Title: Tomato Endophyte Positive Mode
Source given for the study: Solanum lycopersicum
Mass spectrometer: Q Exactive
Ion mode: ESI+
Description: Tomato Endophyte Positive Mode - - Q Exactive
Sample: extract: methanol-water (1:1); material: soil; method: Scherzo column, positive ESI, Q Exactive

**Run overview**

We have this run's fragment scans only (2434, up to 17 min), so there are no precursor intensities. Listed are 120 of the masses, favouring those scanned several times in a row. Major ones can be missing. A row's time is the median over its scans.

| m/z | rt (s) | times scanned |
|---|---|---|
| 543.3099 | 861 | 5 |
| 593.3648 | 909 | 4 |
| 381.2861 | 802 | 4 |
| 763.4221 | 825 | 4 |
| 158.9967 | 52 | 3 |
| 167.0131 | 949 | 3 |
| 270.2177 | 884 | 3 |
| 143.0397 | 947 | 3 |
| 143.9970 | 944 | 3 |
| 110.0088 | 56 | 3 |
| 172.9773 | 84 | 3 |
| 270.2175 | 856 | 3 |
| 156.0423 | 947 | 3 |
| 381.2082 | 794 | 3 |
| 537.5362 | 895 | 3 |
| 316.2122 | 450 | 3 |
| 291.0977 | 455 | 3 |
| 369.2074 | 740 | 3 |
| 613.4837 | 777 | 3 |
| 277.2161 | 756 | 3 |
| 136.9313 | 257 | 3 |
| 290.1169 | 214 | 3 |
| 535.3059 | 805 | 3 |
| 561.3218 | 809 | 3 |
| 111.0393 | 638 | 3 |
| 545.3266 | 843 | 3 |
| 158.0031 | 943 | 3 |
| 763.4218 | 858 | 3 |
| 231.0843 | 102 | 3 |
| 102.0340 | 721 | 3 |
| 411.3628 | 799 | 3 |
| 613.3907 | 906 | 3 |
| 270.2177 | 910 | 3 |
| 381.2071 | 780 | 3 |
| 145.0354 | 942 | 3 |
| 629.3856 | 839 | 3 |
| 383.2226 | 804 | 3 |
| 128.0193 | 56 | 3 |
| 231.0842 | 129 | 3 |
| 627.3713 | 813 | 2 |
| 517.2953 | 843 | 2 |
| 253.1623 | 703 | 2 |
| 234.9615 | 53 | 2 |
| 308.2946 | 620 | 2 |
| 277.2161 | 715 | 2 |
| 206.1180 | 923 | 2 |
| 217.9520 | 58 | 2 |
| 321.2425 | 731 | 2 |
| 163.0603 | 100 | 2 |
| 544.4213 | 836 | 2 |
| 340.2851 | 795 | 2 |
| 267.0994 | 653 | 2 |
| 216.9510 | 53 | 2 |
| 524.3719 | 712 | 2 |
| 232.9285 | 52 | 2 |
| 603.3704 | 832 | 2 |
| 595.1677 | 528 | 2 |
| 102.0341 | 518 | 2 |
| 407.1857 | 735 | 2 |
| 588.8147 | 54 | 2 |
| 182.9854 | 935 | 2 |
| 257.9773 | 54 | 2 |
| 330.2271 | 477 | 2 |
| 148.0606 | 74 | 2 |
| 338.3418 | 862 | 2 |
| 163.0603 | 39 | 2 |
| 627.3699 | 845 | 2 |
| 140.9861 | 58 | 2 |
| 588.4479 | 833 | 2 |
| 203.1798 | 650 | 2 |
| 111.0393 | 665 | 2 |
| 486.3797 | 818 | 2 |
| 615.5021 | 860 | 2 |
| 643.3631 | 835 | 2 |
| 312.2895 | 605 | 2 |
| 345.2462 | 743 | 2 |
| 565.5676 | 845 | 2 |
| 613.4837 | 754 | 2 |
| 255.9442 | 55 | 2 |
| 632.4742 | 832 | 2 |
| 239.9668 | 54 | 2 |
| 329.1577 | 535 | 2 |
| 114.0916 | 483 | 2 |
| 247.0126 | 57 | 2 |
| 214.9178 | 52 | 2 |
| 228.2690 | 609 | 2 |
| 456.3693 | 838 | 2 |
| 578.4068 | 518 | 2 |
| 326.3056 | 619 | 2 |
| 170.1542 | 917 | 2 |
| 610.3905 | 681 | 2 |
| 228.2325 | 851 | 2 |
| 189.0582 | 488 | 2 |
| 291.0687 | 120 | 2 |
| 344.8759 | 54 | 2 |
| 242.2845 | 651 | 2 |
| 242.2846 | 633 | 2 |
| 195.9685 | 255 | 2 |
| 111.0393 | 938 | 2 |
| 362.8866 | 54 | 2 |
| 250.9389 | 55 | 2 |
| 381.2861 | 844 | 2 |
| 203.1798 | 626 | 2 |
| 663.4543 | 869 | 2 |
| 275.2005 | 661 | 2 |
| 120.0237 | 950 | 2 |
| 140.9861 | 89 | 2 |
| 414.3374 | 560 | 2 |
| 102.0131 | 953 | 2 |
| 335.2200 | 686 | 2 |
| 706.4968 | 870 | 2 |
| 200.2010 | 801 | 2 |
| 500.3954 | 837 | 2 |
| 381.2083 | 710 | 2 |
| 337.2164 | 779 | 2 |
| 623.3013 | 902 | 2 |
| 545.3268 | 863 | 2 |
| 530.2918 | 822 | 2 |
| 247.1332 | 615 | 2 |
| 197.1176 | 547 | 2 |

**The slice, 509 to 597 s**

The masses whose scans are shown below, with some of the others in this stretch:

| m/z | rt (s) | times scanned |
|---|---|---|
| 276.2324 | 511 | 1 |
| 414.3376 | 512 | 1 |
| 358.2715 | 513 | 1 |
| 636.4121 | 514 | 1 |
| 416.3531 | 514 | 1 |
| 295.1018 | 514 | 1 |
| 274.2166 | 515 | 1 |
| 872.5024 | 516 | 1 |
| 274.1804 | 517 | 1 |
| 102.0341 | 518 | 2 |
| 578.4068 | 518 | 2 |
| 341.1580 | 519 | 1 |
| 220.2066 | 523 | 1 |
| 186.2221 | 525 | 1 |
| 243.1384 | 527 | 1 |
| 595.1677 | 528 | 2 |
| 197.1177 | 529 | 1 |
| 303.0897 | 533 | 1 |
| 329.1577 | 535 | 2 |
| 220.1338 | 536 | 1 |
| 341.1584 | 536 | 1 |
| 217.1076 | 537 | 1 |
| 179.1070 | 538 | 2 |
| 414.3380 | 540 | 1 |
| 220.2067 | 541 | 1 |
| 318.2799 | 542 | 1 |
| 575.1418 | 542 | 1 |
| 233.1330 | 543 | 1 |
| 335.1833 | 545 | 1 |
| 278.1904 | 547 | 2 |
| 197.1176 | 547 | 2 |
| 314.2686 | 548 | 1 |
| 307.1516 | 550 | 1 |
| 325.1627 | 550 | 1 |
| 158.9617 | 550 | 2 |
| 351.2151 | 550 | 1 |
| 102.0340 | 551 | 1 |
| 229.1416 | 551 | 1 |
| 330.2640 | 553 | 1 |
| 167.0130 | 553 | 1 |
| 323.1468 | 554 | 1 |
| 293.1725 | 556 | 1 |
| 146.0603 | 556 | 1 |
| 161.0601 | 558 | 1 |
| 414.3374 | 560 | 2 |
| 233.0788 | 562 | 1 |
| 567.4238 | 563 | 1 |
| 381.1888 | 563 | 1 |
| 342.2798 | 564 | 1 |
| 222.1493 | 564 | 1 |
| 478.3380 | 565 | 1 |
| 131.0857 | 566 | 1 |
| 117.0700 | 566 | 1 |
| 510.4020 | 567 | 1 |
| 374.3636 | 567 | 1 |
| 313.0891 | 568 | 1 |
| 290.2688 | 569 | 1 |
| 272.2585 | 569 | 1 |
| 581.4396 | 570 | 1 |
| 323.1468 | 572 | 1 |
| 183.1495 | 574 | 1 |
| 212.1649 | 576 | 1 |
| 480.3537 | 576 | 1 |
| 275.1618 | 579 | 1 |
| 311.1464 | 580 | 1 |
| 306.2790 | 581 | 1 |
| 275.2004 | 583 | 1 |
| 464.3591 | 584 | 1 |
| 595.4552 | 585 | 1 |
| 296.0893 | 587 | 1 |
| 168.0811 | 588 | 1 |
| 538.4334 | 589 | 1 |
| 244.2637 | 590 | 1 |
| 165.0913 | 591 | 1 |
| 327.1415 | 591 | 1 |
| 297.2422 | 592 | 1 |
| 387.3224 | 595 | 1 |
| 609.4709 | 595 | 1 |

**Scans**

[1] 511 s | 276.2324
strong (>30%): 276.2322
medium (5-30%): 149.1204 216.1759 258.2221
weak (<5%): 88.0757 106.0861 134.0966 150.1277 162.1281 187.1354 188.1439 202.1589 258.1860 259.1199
Composition C18H30NO+; not identified further. (p = 0.97).
Peak formulas, by exact mass: 88.0757 C4H10NO+ | 134.0966 C9H12N+ | 149.1204 C10H15N+• | 150.1277 C10H16N+ | 162.1281 C11H16N+ | 187.1354 C13H17N+• | 188.1439 C13H18N+ | 202.1589 C14H20N+ | 216.1759 C15H22N+ | 258.2221 C18H28N+ | 276.2322 precursor

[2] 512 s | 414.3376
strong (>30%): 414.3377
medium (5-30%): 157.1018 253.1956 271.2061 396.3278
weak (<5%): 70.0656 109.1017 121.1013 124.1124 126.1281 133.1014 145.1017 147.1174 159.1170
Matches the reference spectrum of Solasodine. Formula C27H43NO2, ion [M+H]+, structure CC1CCC2(NC1)OC1CC3C4CC=C5CC(O)CCC5(C)C4CCC3(C)C1C2C.
Peak formulas, by exact mass: 70.0656 C4H8N+ | 109.1017 C8H13+ | 121.1013 C9H13+ | 124.1124 C8H14N+ | 126.1281 C8H16N+ | 133.1014 C10H13+ | 145.1017 C11H13+ | 147.1174 C11H15+ | 157.1018 C12H13+ | 159.1170 C12H15+ | 253.1956 C19H25+ | 271.2061 C19H27O+ | 396.3278 C27H42NO+ | 414.3377 precursor

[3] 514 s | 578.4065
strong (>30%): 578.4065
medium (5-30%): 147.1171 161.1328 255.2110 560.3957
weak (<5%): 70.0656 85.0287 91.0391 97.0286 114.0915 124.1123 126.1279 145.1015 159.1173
Composition C33H56NO7+; not identified further. (p = 1.00). Likely class: Steroids and steroid derivatives.
Peak formulas, by exact mass: 70.0656 C4H8N+ | 85.0287 C4H5O2+ | 91.0391 C3H7O3+ | 97.0286 C5H5O2+ | 114.0915 C6H12NO+ | 124.1123 C8H14N+ | 126.1279 C8H16N+ | 145.1015 C11H13+ | 147.1171 C11H15+ | 159.1173 C12H15+ | 161.1328 C12H17+ | 255.2110 C19H27+ | 560.3957 C33H54NO6+ | 578.4065 precursor

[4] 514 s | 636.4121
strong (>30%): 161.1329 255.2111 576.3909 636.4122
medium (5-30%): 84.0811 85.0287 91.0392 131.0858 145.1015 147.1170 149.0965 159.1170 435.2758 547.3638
Ion C35H58NO9+, likely [M+H]+ of C35H57NO9; structure open. (p = 0.94). Likely class: Steroids and steroid derivatives.
Structure candidates for C35H57NO9 [M+H]+, most likely first: 18% CC(=O)OC1CC(C)CNC12OC1CC3C4CCC5CC(OC6OC(CO)C(O)C(O)C6O)CCC5(C)C4CCC3(C)C1C2C (in silico) | 82% none of these
Peak formulas, by exact mass: 84.0811 C5H10N+ | 85.0287 C4H5O2+ | 91.0392 C3H7O3+ | 131.0858 C10H11+ | 145.1015 C11H13+ | 147.1170 C11H15+ | 149.0965 C10H13O+ | 159.1170 C12H15+ | 161.1329 C12H17+ | 255.2111 C19H27+ | 435.2758 C25H39O6+ | 547.3638 C32H51O7+ | 576.3909 C33H54NO7+ | 636.4122 precursor

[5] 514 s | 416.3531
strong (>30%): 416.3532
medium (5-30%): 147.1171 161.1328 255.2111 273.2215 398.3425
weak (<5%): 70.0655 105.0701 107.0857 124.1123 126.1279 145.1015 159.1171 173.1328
C27H45NO2, seen as [M+H]+. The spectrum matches Tomatidine, CC1CCC2(NC1)OC1CC3C4CCC5CC(O)CCC5(C)C4CCC3(C)C1C2C (MSI level 2).
Peak formulas, by exact mass: 70.0655 C4H8N+ | 105.0701 C8H9+ | 107.0857 C8H11+ | 124.1123 C8H14N+ | 126.1279 C8H16N+ | 145.1015 C11H13+ | 147.1171 C11H15+ | 159.1171 C12H15+ | 161.1328 C12H17+ | 173.1328 C13H17+ | 255.2111 C19H27+ | 273.2215 C19H29O+ | 398.3425 C27H44NO+ | 416.3532 precursor

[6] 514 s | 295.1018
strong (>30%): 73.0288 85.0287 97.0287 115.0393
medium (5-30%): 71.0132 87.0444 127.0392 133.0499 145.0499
Composition C11H19O9+; not identified further. (p = 1.00).
Peak formulas, by exact mass: 71.0132 C3H3O2+ | 73.0288 C3H5O2+ | 85.0287 C4H5O2+ | 87.0444 C4H7O2+ | 97.0287 C5H5O2+ | 115.0393 C5H7O3+ | 127.0392 C6H7O3+ | 133.0499 C5H9O4+ | 145.0499 C6H9O4+

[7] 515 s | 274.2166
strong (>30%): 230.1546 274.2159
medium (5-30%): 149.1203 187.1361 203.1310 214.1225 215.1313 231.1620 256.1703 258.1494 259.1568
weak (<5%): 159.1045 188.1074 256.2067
Ion formula probably C18H28NO+. (p = 0.86).
Peak formulas, by exact mass: 149.1203 C10H15N+• | 188.1074 C12H14NO+ | 203.1310 C13H17NO+• | 230.1546 C15H20NO+ | 231.1620 C15H21NO+• | 256.2067 C18H26N+ | 274.2159 precursor

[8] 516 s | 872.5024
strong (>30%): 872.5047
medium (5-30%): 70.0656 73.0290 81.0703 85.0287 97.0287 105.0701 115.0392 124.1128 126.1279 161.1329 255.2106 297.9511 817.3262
Tentatively CC1CCC2(NC1)OC1CC3C4CCC5CC(OC6OC(CO)C(OC7OC(CO)C(O)C(O)C7OC7OCC(O)C(O)C7O)C(O)C6O)CCC5(C)C4CCC3(C)C1C2C or a related isomer (C44H73NO16, [M+H]+). (p = 0.50). Likely class: Steroids and steroid derivatives.
Structure candidates for C44H73NO16 [M+H]+, most likely first: 29% CC1CCC2(NC1)OC1CC3C4CCC5CC(OC6OC(CO)C(OC7OC(CO)C(O)C(O)C7OC7OCC(O)C(O)C7O)C(O)C6O)CCC5(C)C4CCC3(C)C1C2C | 13% CC1CCC2(NC1)OC1CC3C4CCC5CC(OC6OC(CO)C(OC7OC(CO)C(O)C(OC8OCC(O)C(O)C8O)C7O)C(O)C6O)CCC5(C)C4CCC3(C)C1C2C | 58% none of these
Peak formulas, by exact mass: 70.0656 C4H8N+ | 73.0290 C3H5O2+ | 81.0703 C6H9+ | 85.0287 C4H5O2+ | 97.0287 C5H5O2+ | 105.0701 C8H9+ | 115.0392 C5H7O3+ | 124.1128 C8H14N+ | 126.1279 C8H16N+ | 161.1329 C12H17+ | 255.2106 C19H27+ | 872.5047 precursor

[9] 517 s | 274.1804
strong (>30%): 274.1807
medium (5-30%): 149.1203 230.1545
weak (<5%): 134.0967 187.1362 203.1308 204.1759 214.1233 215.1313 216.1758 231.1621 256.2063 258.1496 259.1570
Composition C17H24NO2+; not identified further. (p = 0.98).
Peak formulas, by exact mass: 134.0967 C9H12N+ | 149.1203 C10H15N+• | 187.1362 C13H17N+• | 203.1308 C13H17NO+• | 204.1759 C14H22N+ | 214.1233 C14H16NO+ | 215.1313 C14H17NO+• | 216.1758 C15H22N+ | 230.1545 C15H20NO+ | 231.1621 C15H21NO+• | 258.1496 C16H20NO2+ | 259.1570 C16H21NO2+• | 274.1807 precursor

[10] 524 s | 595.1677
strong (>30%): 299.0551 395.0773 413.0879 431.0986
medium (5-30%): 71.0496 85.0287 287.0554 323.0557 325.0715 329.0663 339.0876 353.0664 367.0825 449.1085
Composition C27H31O15+; not identified further. (p = 1.00).
Peak formulas, by exact mass: 71.0496 C4H7O+ | 85.0287 C4H5O2+ | 287.0554 C15H11O6+ | 299.0551 C16H11O6+ | 323.0557 C18H11O6+ | 325.0715 C18H13O6+ | 329.0663 C17H13O7+ | 339.0876 C19H15O6+ | 353.0664 C19H13O7+ | 367.0825 C20H15O7+ | 413.0879 C21H17O9+ | 431.0986 C21H19O10+ | 449.1085 C21H21O11+

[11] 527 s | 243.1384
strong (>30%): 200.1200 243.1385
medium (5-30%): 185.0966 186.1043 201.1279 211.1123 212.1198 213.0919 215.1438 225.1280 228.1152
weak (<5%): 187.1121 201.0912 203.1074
Composition C16H19O2+; not identified further. (p = 1.00).
Peak formulas, by exact mass: 185.0966 C13H13O+ | 186.1043 C13H14O+• | 187.1121 C13H15O+ | 200.1200 C14H16O+• | 201.0912 C13H13O2+ | 201.1279 C14H17O+ | 203.1074 C13H15O2+ | 211.1123 C15H15O+ | 212.1198 C15H16O+• | 213.0919 C14H13O2+ | 215.1438 C15H19O+ | 225.1280 C16H17O+ | 228.1152 C15H16O2+• | 243.1385 precursor

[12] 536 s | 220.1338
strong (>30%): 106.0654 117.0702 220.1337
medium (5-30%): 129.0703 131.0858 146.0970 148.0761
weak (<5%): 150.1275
Ion C13H18NO2+, likely [M+H]+ of C13H17NO2; structure open. (p = 0.72).
Peak formulas, by exact mass: 106.0654 C7H8N+ | 117.0702 C9H9+ | 129.0703 C10H9+ | 131.0858 C10H11+ | 146.0970 C10H12N+ | 148.0761 C9H10NO+ | 150.1275 C10H16N+ | 220.1337 precursor

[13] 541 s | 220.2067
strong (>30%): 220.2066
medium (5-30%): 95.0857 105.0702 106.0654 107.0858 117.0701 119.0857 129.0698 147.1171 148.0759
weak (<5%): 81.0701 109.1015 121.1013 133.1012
Ion formula probably C15H26N+. (p = 0.76).
Peak formulas, by exact mass: 81.0701 C6H9+ | 95.0857 C7H11+ | 105.0702 C8H9+ | 106.0654 C7H8N+ | 107.0858 C8H11+ | 109.1015 C8H13+ | 117.0701 C9H9+ | 119.0857 C9H11+ | 121.1013 C9H13+ | 133.1012 C10H13+ | 147.1171 C11H15+ | 220.2066 precursor

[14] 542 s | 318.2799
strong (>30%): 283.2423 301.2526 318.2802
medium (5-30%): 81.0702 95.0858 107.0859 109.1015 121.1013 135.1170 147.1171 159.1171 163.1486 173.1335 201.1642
Composition C21H36NO+; not identified further. (p = 1.00). Likely class: Steroids and steroid derivatives.
Peak formulas, by exact mass: 81.0702 C6H9+ | 95.0858 C7H11+ | 107.0859 C8H11+ | 109.1015 C8H13+ | 121.1013 C9H13+ | 135.1170 C10H15+ | 147.1171 C11H15+ | 159.1171 C12H15+ | 163.1486 C12H19+ | 173.1335 C13H17+ | 201.1642 C15H21+ | 283.2423 C21H31+ | 301.2526 C21H33O+ | 318.2802 precursor

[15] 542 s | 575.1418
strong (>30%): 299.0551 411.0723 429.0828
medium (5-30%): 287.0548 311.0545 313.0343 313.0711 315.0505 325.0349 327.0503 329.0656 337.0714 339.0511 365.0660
Ion C27H27O14+, likely [M+H]+ of C27H26O14; structure open. (p = 0.98). Likely class: Flavonoids.
Peak formulas, by exact mass: 287.0548 C15H11O6+ | 299.0551 C16H11O6+ | 311.0545 C17H11O6+ | 313.0343 C16H9O7+ | 313.0711 C17H13O6+ | 315.0505 C16H11O7+ | 325.0349 C17H9O7+ | 327.0503 C17H11O7+ | 329.0656 C17H13O7+ | 337.0714 C19H13O6+ | 339.0511 C18H11O7+ | 365.0660 C20H13O7+ | 411.0723 C21H15O9+ | 429.0828 C21H17O10+

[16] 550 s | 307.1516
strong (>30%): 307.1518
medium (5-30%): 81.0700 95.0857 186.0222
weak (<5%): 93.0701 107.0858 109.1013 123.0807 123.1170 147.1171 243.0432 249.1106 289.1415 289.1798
Ion C15H24NaO5+, likely [M+Na]+ of C15H24O5; structure open. (p = 0.97).
Structure candidates for C15H24O5 [M+Na]+, most likely first: 24% CC1CCC2C(C)C(O)OC3OCC4(C)CC1C32OO4 | 12% CCC1C(O)OC2OC3CCC4C(C)CCC1C24OO3 | 12% CC1COC2OC3(C)CC(O)C4C(C)CCC1C24OO3 | 8% Dihydroartemisinin, CC1CCC2C(C)C(O)OC3OC4(C)CCC1C32OO4 | 5% CC(C=O)C1CCC(C)C2CCC3(C)OOC12C(O)O3 | 39% none of these
Peak formulas, by exact mass: 81.0700 C6H9+ | 93.0701 C7H9+ | 95.0857 C7H11+ | 107.0858 C8H11+ | 109.1013 C8H13+ | 123.0807 C8H11O+ | 123.1170 C9H15+ | 147.1171 C11H15+ | 249.1106 C12H18NaO4+ | 289.1415 C15H22NaO4+ | 307.1518 precursor

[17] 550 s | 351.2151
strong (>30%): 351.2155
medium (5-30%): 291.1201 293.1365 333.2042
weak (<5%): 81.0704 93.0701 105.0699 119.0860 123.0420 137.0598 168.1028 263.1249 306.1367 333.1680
Neutral losses: H2O to 333.2042. Small ions: 119.0860 C9H11+, 105.0699 C8H9+, 93.0701 C7H9+, 81.0704 C6H9+.

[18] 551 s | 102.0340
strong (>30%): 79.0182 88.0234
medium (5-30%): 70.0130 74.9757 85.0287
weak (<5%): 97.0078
Not annotated.

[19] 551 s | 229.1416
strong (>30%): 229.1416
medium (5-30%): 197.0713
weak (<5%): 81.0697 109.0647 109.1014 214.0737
Small ions: 81.0697 C6H9+.

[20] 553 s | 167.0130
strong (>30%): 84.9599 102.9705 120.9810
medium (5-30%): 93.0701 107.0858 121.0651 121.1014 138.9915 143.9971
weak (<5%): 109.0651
Likely inorganic or metal-containing ion. A better scan would help confirm this. (p = 0.78)

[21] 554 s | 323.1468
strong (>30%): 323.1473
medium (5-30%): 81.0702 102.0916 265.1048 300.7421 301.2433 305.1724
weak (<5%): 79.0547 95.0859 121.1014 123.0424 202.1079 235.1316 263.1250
Neutral losses: C2H4O2 to 263.1250. Small ions: 121.1014 C9H13+, 102.0916 C5H12NO+, 95.0859 C7H11+, 81.0702 C6H9+, 79.0547 C6H7+.

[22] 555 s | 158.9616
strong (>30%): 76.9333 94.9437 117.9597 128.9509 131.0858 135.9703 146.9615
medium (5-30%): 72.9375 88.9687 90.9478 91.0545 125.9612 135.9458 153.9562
Likely salt cluster ion. (p = 0.80)

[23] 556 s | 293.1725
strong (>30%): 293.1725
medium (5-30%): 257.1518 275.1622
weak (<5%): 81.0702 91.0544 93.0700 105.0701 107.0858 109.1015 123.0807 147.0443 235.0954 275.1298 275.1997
Ion C15H26NaO4+, likely [M+Na]+ of C15H26O4; structure open. (p = 0.82).
Peak formulas, by exact mass: 81.0702 C6H9+ | 91.0544 C7H7+ | 93.0700 C7H9+ | 105.0701 C8H9+ | 107.0858 C8H11+ | 109.1015 C8H13+ | 123.0807 C8H11O+ | 235.0954 C11H16NaO4+ | 275.1622 C15H24NaO3+ | 293.1725 precursor

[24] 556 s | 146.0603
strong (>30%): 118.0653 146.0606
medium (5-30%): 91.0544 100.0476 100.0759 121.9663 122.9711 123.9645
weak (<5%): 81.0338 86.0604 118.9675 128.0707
Composition C9H8NO+; not identified further. (p = 1.00).
Peak formulas, by exact mass: 81.0338 C5H5O+ | 91.0544 C7H7+ | 118.0653 C8H8N+ | 146.0606 precursor

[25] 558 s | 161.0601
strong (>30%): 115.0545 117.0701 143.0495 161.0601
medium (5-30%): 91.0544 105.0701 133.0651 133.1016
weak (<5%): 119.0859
Ion C10H9O2+, likely [M+H]+ of C10H8O2; structure open. (p = 0.88).
Peak formulas, by exact mass: 91.0544 C7H7+ | 105.0701 C8H9+ | 115.0545 C9H7+ | 117.0701 C9H9+ | 133.0651 C9H9O+ | 143.0495 C10H7O+ | 161.0601 precursor

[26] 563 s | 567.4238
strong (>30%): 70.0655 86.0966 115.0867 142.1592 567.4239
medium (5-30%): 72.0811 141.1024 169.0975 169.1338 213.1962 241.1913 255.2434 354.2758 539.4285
Ion formula probably C29H55N6O5+. (p = 0.87). Likely class: Carboxylic acids and derivatives.
Peak formulas, by exact mass: 70.0655 C4H8N+ | 72.0811 C4H10N+ | 86.0966 C5H12N+ | 115.0867 C5H11N2O+ | 141.1024 C7H13N2O+ | 142.1592 C9H20N+ | 169.0975 C8H13N2O2+ | 169.1338 C9H17N2O+ | 213.1962 C12H25N2O+ | 241.1913 C13H25N2O2+ | 255.2434 C15H31N2O+ | 354.2758 C19H36N3O3+ | 539.4285 C28H55N6O4+ | 567.4239 precursor

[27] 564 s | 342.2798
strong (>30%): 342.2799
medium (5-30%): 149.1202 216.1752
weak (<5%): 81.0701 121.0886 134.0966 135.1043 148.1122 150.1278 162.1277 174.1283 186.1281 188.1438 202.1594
Composition C23H36NO+; not identified further. (p = 0.95).
Peak formulas, by exact mass: 81.0701 C6H9+ | 134.0966 C9H12N+ | 148.1122 C10H14N+ | 149.1202 C10H15N+• | 150.1278 C10H16N+ | 162.1277 C11H16N+ | 174.1283 C12H16N+ | 186.1281 C13H16N+ | 188.1438 C13H18N+ | 202.1594 C14H20N+ | 216.1752 C15H22N+ | 342.2799 precursor

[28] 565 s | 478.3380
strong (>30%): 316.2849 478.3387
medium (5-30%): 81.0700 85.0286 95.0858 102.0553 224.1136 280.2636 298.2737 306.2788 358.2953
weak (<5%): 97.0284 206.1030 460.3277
Composition C24H48NO8+; not identified further. (p = 0.96). Likely class: Sphingolipids.
Peak formulas, by exact mass: 81.0700 C6H9+ | 85.0286 C4H5O2+ | 95.0858 C7H11+ | 97.0284 C5H5O2+ | 102.0553 C4H8NO2+ | 206.1030 C8H16NO5+ | 224.1136 C8H18NO6+ | 280.2636 C18H34NO+ | 298.2737 C18H36NO2+ | 316.2849 C18H38NO3+ | 358.2953 C20H40NO4+ | 460.3277 C24H46NO7+ | 478.3387 precursor

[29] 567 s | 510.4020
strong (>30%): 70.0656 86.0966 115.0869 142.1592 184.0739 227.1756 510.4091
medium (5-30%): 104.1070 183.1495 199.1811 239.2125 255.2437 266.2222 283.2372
Small ions: 142.1592 C9H20N+, 115.0869 C5H11N2O+, 104.1070 C5H14NO+, 86.0966 C5H12N+, 70.0656 C4H8N+.

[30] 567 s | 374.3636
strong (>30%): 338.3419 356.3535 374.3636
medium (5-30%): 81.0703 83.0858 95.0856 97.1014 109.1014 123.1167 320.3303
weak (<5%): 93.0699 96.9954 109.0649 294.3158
Ion C22H48NO3+, likely [M+H]+ of C22H47NO3; structure open. (p = 0.98).
Peak formulas, by exact mass: 81.0703 C6H9+ | 83.0858 C6H11+ | 93.0699 C7H9+ | 95.0856 C7H11+ | 97.1014 C7H13+ | 109.0649 C7H9O+ | 109.1014 C8H13+ | 123.1167 C9H15+ | 294.3158 C20H40N+ | 320.3303 C22H42N+ | 338.3419 C22H44NO+ | 356.3535 C22H46NO2+ | 374.3636 precursor

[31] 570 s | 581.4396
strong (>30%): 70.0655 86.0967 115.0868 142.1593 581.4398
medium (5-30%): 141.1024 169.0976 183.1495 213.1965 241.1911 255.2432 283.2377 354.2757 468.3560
Ion formula probably C30H57N6O5+. (p = 0.57).
Peak formulas, by exact mass: 70.0655 C4H8N+ | 86.0967 C5H12N+ | 115.0868 C5H11N2O+ | 141.1024 C7H13N2O+ | 142.1593 C9H20N+ | 169.0976 C8H13N2O2+ | 183.1495 C10H19N2O+ | 213.1965 C12H25N2O+ | 241.1911 C13H25N2O2+ | 255.2432 C15H31N2O+ | 283.2377 C16H31N2O2+ | 354.2757 C19H36N3O3+ | 468.3560 C24H46N5O4+ | 581.4398 precursor

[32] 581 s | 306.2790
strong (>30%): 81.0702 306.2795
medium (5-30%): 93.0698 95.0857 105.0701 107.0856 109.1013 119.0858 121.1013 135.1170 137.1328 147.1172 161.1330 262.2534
Composition C20H36NO+; not identified further. (p = 0.99).
Peak formulas, by exact mass: 81.0702 C6H9+ | 93.0698 C7H9+ | 95.0857 C7H11+ | 105.0701 C8H9+ | 107.0856 C8H11+ | 109.1013 C8H13+ | 119.0858 C9H11+ | 121.1013 C9H13+ | 135.1170 C10H15+ | 137.1328 C10H17+ | 147.1172 C11H15+ | 161.1330 C12H17+ | 262.2534 C18H32N+ | 306.2795 precursor

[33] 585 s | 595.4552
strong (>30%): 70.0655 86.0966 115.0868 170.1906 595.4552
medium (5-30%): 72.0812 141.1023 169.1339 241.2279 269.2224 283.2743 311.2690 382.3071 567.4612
Ion formula probably C31H59N6O5+. (p = 0.78).
Peak formulas, by exact mass: 70.0655 C4H8N+ | 72.0812 C4H10N+ | 86.0966 C5H12N+ | 115.0868 C5H11N2O+ | 141.1023 C7H13N2O+ | 169.1339 C9H17N2O+ | 170.1906 C11H24N+ | 241.2279 C14H29N2O+ | 269.2224 C15H29N2O2+ | 283.2743 C17H35N2O+ | 311.2690 C18H35N2O2+ | 382.3071 C21H40N3O3+ | 567.4612 C30H59N6O4+ | 595.4552 precursor

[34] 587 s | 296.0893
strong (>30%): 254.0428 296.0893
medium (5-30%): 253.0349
Neutral losses: C3H6 to 254.0428. Candidate ion formulas, none certain: C10H19NO7P+, score 0.67; C15H15NNaO4+, score 0.22. The first would be C10H18NO7P as [M+H]+.

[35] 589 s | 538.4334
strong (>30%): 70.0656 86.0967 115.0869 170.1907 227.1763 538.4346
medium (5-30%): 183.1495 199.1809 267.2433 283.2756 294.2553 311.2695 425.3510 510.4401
Neutral losses: CO to 510.4401. Small ions: 170.1907 C11H24N+, 115.0869 C5H11N2O+, 86.0967 C5H12N+, 70.0656 C4H8N+. Candidate ion formulas, none certain: C29H56N5O4+, score 0.35.

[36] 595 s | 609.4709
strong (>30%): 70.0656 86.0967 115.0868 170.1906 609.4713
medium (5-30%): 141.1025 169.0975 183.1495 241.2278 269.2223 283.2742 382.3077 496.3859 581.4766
Ion formula probably C32H61N6O5+. (p = 0.55).
Peak formulas, by exact mass: 70.0656 C4H8N+ | 86.0967 C5H12N+ | 115.0868 C5H11N2O+ | 141.1025 C7H13N2O+ | 169.0975 C8H13N2O2+ | 170.1906 C11H24N+ | 183.1495 C10H19N2O+ | 241.2278 C14H29N2O+ | 269.2223 C15H29N2O2+ | 283.2742 C17H35N2O+ | 382.3077 C21H40N3O3+ | 496.3859 C26H50N5O4+ | 581.4766 C31H61N6O4+ | 609.4713 precursor

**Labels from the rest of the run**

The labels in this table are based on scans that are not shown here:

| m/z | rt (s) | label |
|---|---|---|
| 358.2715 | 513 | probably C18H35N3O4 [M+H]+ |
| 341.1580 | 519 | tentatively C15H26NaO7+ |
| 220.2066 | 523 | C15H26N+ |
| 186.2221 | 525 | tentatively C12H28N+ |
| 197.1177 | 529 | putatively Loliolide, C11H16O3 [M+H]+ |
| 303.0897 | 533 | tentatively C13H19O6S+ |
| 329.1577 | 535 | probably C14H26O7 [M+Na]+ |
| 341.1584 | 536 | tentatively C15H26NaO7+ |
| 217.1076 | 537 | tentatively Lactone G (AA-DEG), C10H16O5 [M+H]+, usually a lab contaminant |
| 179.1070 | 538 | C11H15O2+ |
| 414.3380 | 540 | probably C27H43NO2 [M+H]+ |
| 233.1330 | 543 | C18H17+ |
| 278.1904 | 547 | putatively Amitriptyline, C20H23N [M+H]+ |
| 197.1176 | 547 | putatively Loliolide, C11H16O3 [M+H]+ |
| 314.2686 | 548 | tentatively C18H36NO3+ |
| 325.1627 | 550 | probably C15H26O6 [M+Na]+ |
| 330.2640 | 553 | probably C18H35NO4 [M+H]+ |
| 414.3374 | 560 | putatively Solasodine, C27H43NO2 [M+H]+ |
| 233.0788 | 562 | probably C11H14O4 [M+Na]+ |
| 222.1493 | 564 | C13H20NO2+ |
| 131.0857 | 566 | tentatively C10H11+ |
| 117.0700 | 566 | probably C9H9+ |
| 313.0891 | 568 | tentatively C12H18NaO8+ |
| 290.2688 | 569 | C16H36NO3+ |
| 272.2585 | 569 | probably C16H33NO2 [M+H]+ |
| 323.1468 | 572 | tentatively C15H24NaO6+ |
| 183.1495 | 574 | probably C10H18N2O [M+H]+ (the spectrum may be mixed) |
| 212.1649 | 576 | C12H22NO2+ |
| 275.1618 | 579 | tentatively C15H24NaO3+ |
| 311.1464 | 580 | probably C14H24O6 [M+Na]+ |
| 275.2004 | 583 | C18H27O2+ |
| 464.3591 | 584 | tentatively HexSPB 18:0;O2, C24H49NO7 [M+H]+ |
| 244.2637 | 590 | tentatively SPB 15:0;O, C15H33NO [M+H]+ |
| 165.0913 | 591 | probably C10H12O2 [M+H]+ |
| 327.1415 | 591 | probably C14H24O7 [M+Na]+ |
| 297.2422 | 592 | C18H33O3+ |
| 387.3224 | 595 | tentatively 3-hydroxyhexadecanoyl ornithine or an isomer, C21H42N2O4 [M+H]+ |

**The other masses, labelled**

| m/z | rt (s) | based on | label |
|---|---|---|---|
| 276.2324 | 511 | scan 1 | C18H30NO+ |
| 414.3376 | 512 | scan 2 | putatively Solasodine, C27H43NO2 [M+H]+ |
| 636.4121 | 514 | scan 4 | probably C35H57NO9 [M+H]+ |
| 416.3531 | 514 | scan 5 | putatively Tomatidine, C27H45NO2 [M+H]+ |
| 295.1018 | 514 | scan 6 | C11H19O9+ |
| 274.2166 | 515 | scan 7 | tentatively C18H28NO+ |
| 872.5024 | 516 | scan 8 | tentatively CC1CCC2(NC1)OC1CC3C4CCC5CC(OC6OC(CO)C(OC7OC(CO)C(O)C(O)C7OC7OCC(O)C(O)C7O)C(O)C6O)CCC5(C)C4CCC3(C)C1C2C or an isomer, C44H73NO16 [M+H]+ |
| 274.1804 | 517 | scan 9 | C17H24NO2+ |
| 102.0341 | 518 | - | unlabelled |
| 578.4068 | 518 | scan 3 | C33H56NO7+ |
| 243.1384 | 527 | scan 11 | C16H19O2+ |
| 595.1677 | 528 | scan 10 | C27H31O15+ |
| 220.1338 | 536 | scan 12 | probably C13H17NO2 [M+H]+ |
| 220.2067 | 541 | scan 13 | tentatively C15H26N+ |
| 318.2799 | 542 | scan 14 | C21H36NO+ |
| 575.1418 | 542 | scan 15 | probably C27H26O14 [M+H]+ |
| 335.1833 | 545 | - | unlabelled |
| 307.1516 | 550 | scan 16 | probably C15H24O5 [M+Na]+ |
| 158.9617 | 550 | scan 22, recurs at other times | probably a salt cluster ion (perhaps background, or a peak's tail) |
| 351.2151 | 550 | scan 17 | unlabelled |
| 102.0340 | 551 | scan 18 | unlabelled |
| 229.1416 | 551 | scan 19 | unlabelled |
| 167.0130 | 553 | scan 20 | probably an inorganic or metal-containing ion |
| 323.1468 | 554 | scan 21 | unlabelled |
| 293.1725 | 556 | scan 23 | probably C15H26O4 [M+Na]+ |
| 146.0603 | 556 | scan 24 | C9H8NO+ |
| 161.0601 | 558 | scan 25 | probably C10H8O2 [M+H]+ |
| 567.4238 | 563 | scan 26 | tentatively C29H55N6O5+ |
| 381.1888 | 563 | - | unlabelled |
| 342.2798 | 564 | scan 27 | C23H36NO+ |
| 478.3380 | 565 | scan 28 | C24H48NO8+ |
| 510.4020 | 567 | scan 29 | unlabelled |
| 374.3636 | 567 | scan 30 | probably C22H47NO3 [M+H]+ |
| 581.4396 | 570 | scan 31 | tentatively C30H57N6O5+ |
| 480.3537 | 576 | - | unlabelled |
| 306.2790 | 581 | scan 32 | C20H36NO+ |
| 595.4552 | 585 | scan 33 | tentatively C31H59N6O5+ |
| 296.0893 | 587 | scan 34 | unlabelled |
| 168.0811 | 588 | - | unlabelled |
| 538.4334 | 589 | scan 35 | unlabelled |
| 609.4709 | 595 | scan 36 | tentatively C32H61N6O5+ |